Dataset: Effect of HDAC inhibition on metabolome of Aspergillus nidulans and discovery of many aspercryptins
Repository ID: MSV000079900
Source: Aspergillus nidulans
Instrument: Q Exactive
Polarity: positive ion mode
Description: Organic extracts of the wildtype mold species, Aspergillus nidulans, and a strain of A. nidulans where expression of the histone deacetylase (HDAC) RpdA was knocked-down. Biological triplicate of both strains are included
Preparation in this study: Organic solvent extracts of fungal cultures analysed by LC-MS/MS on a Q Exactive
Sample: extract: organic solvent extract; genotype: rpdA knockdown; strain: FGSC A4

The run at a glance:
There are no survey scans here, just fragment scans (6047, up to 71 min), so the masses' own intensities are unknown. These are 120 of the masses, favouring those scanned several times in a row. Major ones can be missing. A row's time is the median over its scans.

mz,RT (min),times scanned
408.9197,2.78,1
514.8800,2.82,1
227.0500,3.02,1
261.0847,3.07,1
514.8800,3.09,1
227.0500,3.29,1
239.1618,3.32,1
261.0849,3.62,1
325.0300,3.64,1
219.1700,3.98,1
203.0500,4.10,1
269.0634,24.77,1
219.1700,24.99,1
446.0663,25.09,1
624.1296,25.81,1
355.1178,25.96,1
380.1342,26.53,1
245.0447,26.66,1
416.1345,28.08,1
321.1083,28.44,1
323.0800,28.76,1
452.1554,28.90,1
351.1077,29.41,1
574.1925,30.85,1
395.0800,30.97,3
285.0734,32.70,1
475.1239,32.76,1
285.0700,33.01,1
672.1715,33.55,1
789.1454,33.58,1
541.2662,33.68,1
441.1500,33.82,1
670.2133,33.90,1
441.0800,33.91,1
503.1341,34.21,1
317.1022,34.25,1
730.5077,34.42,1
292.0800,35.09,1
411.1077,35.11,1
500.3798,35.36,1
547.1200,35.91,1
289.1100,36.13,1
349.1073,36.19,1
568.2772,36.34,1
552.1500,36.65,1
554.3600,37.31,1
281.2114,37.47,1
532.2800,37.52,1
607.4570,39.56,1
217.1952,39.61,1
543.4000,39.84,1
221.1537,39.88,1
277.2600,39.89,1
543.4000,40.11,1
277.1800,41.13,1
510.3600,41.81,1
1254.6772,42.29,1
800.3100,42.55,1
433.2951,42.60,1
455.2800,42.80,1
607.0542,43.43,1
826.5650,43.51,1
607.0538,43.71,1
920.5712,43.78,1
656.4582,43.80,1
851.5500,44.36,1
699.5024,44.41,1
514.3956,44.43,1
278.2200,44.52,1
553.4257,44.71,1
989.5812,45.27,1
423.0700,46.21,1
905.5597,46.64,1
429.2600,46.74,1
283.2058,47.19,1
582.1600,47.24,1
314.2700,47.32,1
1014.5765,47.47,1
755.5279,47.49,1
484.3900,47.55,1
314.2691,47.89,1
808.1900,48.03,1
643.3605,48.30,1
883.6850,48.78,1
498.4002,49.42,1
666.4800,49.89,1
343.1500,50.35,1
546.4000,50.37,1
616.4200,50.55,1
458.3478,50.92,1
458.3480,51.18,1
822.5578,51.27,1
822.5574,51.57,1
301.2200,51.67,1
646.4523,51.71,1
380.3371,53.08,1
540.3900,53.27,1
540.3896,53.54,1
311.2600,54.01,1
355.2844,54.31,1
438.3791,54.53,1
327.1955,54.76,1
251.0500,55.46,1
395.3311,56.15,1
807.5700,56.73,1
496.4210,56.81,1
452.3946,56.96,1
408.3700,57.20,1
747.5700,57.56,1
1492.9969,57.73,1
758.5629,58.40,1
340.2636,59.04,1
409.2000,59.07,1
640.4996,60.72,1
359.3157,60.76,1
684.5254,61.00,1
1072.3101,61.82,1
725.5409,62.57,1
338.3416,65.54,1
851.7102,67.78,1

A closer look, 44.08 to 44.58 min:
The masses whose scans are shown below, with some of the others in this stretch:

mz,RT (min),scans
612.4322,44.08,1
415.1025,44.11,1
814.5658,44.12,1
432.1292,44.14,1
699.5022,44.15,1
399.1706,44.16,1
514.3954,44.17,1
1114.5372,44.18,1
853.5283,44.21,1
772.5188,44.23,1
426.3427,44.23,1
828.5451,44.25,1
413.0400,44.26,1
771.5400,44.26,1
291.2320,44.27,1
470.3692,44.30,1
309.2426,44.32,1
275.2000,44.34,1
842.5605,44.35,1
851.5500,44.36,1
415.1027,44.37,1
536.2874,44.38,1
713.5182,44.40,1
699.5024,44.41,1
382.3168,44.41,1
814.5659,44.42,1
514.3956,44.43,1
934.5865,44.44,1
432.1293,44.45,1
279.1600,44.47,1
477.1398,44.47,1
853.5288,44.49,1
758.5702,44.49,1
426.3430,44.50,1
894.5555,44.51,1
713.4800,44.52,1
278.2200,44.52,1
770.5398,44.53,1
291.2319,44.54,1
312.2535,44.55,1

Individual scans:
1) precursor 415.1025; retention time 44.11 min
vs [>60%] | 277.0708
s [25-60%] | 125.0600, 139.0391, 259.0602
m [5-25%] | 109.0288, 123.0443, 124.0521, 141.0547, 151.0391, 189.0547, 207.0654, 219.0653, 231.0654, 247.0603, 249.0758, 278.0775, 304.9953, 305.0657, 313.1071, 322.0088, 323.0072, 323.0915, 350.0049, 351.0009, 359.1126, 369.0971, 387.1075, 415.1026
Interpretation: The ion is C21H19O9+. Confidence 0.99.

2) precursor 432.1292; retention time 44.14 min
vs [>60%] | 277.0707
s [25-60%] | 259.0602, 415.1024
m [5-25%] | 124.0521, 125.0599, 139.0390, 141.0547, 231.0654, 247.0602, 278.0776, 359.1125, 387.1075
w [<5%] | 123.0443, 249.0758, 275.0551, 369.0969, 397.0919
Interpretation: Assigned ions: 415.1024 C21H19O9+, 277.0707 C14H13O6+. Likely formula C21H18O9 ([M+NH4]+, ion C21H22NO9+). Confidence 0.98.

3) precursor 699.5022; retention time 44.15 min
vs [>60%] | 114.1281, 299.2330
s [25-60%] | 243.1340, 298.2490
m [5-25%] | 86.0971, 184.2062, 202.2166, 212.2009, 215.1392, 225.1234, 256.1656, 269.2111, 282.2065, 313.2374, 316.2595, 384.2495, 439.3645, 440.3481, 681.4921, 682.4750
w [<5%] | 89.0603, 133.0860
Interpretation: Small ions: 114.1281 C7H16N+, 86.0971 C5H12N+. No confident formula. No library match.

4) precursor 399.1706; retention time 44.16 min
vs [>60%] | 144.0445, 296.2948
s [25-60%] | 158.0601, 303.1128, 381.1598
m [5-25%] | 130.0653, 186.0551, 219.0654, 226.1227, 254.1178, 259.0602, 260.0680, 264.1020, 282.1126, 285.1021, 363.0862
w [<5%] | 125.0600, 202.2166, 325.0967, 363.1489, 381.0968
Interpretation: Small ions: 158.0601 C10H8NO+, 130.0653 C9H8N+. No confident formula. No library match.

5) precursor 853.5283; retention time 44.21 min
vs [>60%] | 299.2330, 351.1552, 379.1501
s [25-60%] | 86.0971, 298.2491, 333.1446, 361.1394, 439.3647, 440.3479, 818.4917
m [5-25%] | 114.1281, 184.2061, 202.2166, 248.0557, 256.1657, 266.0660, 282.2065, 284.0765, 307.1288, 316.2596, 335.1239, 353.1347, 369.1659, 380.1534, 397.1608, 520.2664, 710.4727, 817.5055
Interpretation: Neutral losses: H2O + NH3 to 818.4917. Small ions: 114.1281 C7H16N+, 86.0971 C5H12N+. No confident formula. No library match.

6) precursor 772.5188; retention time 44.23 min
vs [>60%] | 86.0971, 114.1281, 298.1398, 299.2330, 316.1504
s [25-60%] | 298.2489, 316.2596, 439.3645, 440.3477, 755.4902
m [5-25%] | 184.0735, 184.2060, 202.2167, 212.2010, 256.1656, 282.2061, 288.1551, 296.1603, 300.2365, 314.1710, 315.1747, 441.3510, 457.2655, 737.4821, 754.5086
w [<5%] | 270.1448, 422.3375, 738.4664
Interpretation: Neutral losses: H2O to 754.5086. Small ions: 114.1281 C7H16N+, 86.0971 C5H12N+. No confident formula. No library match.

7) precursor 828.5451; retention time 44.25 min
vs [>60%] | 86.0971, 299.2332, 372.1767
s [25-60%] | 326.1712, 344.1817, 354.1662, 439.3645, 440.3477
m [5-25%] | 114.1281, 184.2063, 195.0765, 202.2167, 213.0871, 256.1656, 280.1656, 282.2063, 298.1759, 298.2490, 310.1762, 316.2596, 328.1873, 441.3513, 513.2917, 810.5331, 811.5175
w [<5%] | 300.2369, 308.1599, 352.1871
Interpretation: Small ions: 114.1281 C7H16N+, 86.0971 C5H12N+. No confident formula. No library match.

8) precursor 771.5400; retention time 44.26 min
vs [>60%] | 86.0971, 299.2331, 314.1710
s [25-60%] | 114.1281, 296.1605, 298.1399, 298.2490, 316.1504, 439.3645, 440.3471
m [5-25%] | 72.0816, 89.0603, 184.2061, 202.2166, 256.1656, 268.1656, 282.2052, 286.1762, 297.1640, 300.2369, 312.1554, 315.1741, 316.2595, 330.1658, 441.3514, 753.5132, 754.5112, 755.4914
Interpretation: Small ions: 114.1281 C7H16N+, 89.0603 C4H9O2+, 86.0971 C5H12N+, 72.0816 C4H10N+. No confident formula. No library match.

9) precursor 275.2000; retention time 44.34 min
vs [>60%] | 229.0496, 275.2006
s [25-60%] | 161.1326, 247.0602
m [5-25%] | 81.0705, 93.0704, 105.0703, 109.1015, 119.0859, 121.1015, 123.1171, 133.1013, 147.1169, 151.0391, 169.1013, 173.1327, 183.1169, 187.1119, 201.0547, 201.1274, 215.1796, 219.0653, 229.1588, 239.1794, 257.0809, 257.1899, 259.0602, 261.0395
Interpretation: Neutral losses: H2O to 257.1899, 2 H2O to 239.1794, C2H4O2 to 215.1796. Small ions: 161.1326 C12H17+, 147.1169 C11H15+, 121.1015 C9H13+, 119.0859 C9H11+, 93.0704 C7H9+. No confident formula. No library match.

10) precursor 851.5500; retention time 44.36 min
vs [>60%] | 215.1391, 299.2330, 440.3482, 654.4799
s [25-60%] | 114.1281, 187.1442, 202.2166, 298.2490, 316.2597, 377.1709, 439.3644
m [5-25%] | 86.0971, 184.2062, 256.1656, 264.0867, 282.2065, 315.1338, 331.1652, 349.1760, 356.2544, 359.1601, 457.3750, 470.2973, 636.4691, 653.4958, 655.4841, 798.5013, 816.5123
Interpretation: Small ions: 114.1281 C7H16N+, 86.0971 C5H12N+. No confident formula. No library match.

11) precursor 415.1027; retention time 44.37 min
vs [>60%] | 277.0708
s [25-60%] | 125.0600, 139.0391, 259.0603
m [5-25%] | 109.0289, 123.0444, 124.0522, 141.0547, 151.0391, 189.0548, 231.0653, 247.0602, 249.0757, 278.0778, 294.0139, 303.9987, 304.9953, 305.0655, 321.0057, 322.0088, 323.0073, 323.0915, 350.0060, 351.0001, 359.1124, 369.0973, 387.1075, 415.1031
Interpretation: Peaks explained: 277.0708 C14H13O6+, 259.0603 C14H11O5+, 139.0391 C7H7O3+, 125.0600 C7H9O2+. The ion is C21H19O9+. Confidence 0.99.

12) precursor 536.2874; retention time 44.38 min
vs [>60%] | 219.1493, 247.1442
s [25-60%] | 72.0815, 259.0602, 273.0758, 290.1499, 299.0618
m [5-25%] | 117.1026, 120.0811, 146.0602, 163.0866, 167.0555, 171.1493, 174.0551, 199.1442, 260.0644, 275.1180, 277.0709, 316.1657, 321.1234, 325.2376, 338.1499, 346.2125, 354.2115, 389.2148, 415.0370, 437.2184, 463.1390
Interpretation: Likely formula C29H37N5O5 ([M+H]+, ion C29H38N5O5+). Confidence 0.82.
Chance of each structure for C29H37N5O5 [M+H]+: 0.10 CC(C)C1NC(=O)C(Cc2ccccc2)NC(=O)C(CC(=O)c2ccccc2N)NC(=O)C(C(C)C)NC1=O (in silico); 0.90 other

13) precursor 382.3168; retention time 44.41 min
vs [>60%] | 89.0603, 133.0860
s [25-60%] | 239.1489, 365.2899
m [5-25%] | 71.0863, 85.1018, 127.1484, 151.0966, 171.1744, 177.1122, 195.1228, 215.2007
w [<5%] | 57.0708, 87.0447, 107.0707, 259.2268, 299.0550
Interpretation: Assigned ions: 239.1489 C10H23O6+, 133.0860 C6H13O3+, 89.0603 C4H9O2+. Likely formula C19H40O6 ([M+NH4]+, ion C19H44NO6+). Confidence 0.99. Likely class: Organooxygen compounds.

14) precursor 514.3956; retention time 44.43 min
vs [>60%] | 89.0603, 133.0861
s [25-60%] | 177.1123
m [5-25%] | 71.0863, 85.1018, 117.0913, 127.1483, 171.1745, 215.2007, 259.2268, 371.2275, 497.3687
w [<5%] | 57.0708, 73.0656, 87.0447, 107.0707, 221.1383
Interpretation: Assigned product ions: 177.1123 C8H17O4+, 133.0861 C6H13O3+, 89.0603 C4H9O2+, 71.0863 C5H11+. Likely formula C25H52O9 ([M+NH4]+, ion C25H56NO9+). Confidence 0.94. Likely class: Organooxygen compounds.
Chance of each structure for C25H52O9 [M+NH4]+: 0.46 CCCCCCCCCOCCOCCOCCOCCOCCOCCOCCOCCO; 0.03 CC(C)CCCCCCOCCOCCOCCOCCOCCOCCOCCOCCO (in silico); 0.51 other

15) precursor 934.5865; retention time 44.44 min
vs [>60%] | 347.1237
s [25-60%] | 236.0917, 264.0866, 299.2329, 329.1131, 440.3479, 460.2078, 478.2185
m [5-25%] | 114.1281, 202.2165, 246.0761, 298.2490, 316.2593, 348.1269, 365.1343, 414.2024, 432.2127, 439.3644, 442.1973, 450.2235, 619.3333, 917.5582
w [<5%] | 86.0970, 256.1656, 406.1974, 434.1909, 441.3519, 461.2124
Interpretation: Fragment formulas: 298.2490 C16H32N3O2+, 246.0761 C13H12NO4+, 236.0917 C12H14NO4+, 114.1281 C7H16N+. [M+H]+ of C47H79N7O12; a weak lead is Aspercryptin, CCCCCCCCCCC(CO)NC(=O)C(CC(N)=O)NC(=O)C(CCCCCC)NC(=O)C(NC(=O)C(NC(=O)C(CO)N1Cc2c(cc(O)c(C)c2OC)C1=O)C(C)O)C(C)CC or something close to it. Confidence 0.63. Likely class: Carboxylic acids and derivatives.

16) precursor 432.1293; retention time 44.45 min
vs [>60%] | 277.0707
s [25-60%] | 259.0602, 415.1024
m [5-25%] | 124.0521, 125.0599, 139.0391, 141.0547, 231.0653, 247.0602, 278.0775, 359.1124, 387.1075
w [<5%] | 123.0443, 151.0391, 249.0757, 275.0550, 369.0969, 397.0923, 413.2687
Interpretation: Assigned ions: 415.1024 C21H19O9+, 277.0707 C14H13O6+. Likely formula C21H18O9 ([M+NH4]+, ion C21H22NO9+). Confidence 0.98.

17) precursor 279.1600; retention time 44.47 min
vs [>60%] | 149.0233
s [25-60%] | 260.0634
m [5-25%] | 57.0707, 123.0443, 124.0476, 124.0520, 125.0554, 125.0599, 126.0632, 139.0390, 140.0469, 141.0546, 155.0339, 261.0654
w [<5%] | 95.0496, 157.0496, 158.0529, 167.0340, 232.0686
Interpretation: Likely formula C16H22O4 ([M+H]+, ion C16H23O4+). Confidence 0.98. Likely class: Benzene and substituted derivatives.

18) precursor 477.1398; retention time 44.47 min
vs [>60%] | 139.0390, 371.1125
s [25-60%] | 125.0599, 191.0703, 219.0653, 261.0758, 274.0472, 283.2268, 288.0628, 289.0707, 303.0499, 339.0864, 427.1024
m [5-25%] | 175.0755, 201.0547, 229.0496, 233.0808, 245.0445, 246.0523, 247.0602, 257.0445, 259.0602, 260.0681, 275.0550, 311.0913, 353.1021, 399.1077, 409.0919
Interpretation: Peaks explained: 371.1125 C20H19O7+, 139.0390 C7H7O3+. The ion is C23H25O11+. Confidence 0.91.

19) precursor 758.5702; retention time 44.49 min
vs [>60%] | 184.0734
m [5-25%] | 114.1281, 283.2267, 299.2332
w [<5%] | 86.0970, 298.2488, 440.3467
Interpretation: Lipid: PC 34:2 (C42H80NO8P, [M+H]+).

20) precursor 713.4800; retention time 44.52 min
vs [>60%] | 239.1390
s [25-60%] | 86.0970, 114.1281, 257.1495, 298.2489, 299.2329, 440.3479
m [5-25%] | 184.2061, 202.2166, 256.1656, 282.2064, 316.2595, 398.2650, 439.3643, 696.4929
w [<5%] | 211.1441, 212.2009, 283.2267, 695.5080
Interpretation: Small ions: 114.1281 C7H16N+, 86.0970 C5H12N+. No confident formula. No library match.

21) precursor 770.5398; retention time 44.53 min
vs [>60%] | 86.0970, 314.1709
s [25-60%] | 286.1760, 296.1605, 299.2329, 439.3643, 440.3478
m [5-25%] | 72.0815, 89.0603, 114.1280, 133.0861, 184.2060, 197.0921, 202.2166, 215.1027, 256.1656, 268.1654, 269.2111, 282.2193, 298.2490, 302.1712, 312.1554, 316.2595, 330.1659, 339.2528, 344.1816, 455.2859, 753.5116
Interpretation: Small ions: 133.0861 C6H13O3+, 114.1280 C7H16N+, 89.0603 C4H9O2+, 86.0970 C5H12N+, 72.0815 C4H10N+. No confident formula. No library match.

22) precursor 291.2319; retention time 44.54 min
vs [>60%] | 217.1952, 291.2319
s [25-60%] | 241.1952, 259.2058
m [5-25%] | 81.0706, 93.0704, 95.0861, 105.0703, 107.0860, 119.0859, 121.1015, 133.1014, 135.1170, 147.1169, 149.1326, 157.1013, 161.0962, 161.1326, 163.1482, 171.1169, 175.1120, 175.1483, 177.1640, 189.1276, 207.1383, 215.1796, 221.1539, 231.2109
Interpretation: Fragment formulas: 259.2058 C18H27O+, 241.1952 C18H25+, 231.2109 C17H27+, 217.1952 C16H25+, 175.1483 C13H19+, 121.1015 C9H13+. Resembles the [M+H]+ spectrum of FA 20:4 methyl ester (m/z 319.2632); the precursor differs by -C2H4. Formula C19H30O2, [M+H]+. Reads as C2H4 fewer (chain two carbons shorter). Treat the relationship as a lead only.

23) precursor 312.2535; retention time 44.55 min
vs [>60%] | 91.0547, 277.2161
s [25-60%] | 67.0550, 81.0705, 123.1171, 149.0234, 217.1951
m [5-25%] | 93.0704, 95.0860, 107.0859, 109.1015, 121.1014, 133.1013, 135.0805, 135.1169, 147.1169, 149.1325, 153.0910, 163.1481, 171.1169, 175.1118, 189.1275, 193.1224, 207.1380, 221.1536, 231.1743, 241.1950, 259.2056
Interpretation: Fragments: 277.2161 C18H29O2+, 217.1951 C16H25+, 123.1171 C9H15+, 91.0547 C7H7+, 81.0705 C6H9+, 67.0550 C5H7+. The ion is C18H34NO3+. Confidence 1.00.

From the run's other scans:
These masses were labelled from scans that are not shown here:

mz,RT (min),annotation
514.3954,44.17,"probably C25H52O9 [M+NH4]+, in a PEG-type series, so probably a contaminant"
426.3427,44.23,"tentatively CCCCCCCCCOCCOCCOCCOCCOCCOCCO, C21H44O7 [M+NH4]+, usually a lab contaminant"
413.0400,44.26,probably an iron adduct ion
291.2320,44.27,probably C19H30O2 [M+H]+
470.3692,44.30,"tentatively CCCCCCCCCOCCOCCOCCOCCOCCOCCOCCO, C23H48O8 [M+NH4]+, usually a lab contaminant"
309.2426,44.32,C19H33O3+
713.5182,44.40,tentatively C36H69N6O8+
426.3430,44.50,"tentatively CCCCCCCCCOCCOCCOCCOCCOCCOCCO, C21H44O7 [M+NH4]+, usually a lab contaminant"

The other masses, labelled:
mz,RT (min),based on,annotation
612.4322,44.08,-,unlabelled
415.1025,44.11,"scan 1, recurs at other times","C21H19O9+ (perhaps background, or a peak's tail)"
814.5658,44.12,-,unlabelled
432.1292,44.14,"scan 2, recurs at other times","probably C21H18O9 [M+NH4]+ (perhaps background, or a peak's tail)"
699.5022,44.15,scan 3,unlabelled
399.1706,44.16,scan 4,unlabelled
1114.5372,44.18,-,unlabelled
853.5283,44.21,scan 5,unlabelled
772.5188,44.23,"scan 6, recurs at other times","unlabelled (perhaps background, or a peak's tail)"
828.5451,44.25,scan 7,unlabelled
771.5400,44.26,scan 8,unlabelled
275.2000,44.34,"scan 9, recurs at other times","unlabelled (perhaps background, or a peak's tail)"
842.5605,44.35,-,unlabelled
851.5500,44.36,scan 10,unlabelled
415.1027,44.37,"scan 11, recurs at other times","C21H19O9+ (perhaps background, or a peak's tail)"
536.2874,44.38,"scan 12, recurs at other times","probably C29H37N5O5 [M+H]+ (perhaps background, or a peak's tail)"
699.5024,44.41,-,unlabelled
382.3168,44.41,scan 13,"probably C19H40O6 [M+NH4]+, in a PEG-type series, so probably a contaminant"
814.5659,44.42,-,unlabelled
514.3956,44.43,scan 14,"probably C25H52O9 [M+NH4]+, in a PEG-type series, so probably a contaminant"
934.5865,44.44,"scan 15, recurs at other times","tentatively Aspercryptin or an isomer, C47H79N7O12 [M+H]+ (perhaps background, or a peak's tail)"
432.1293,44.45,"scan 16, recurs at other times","probably C21H18O9 [M+NH4]+ (perhaps background, or a peak's tail)"
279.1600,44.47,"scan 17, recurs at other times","probably C16H22O4 [M+H]+ (perhaps background, or a peak's tail)"
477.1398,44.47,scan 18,C23H25O11+
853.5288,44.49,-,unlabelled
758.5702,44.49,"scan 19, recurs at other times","PC 34:2, C42H80NO8P [M+H]+ (perhaps background, or a peak's tail)"
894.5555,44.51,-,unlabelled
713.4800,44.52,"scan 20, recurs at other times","unlabelled (perhaps background, or a peak's tail)"
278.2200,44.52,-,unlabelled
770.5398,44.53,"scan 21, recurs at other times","unlabelled (perhaps background, or a peak's tail)"
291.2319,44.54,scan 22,probably C19H30O2 [M+H]+
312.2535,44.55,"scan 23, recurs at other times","C18H34NO3+ (perhaps background, or a peak's tail)"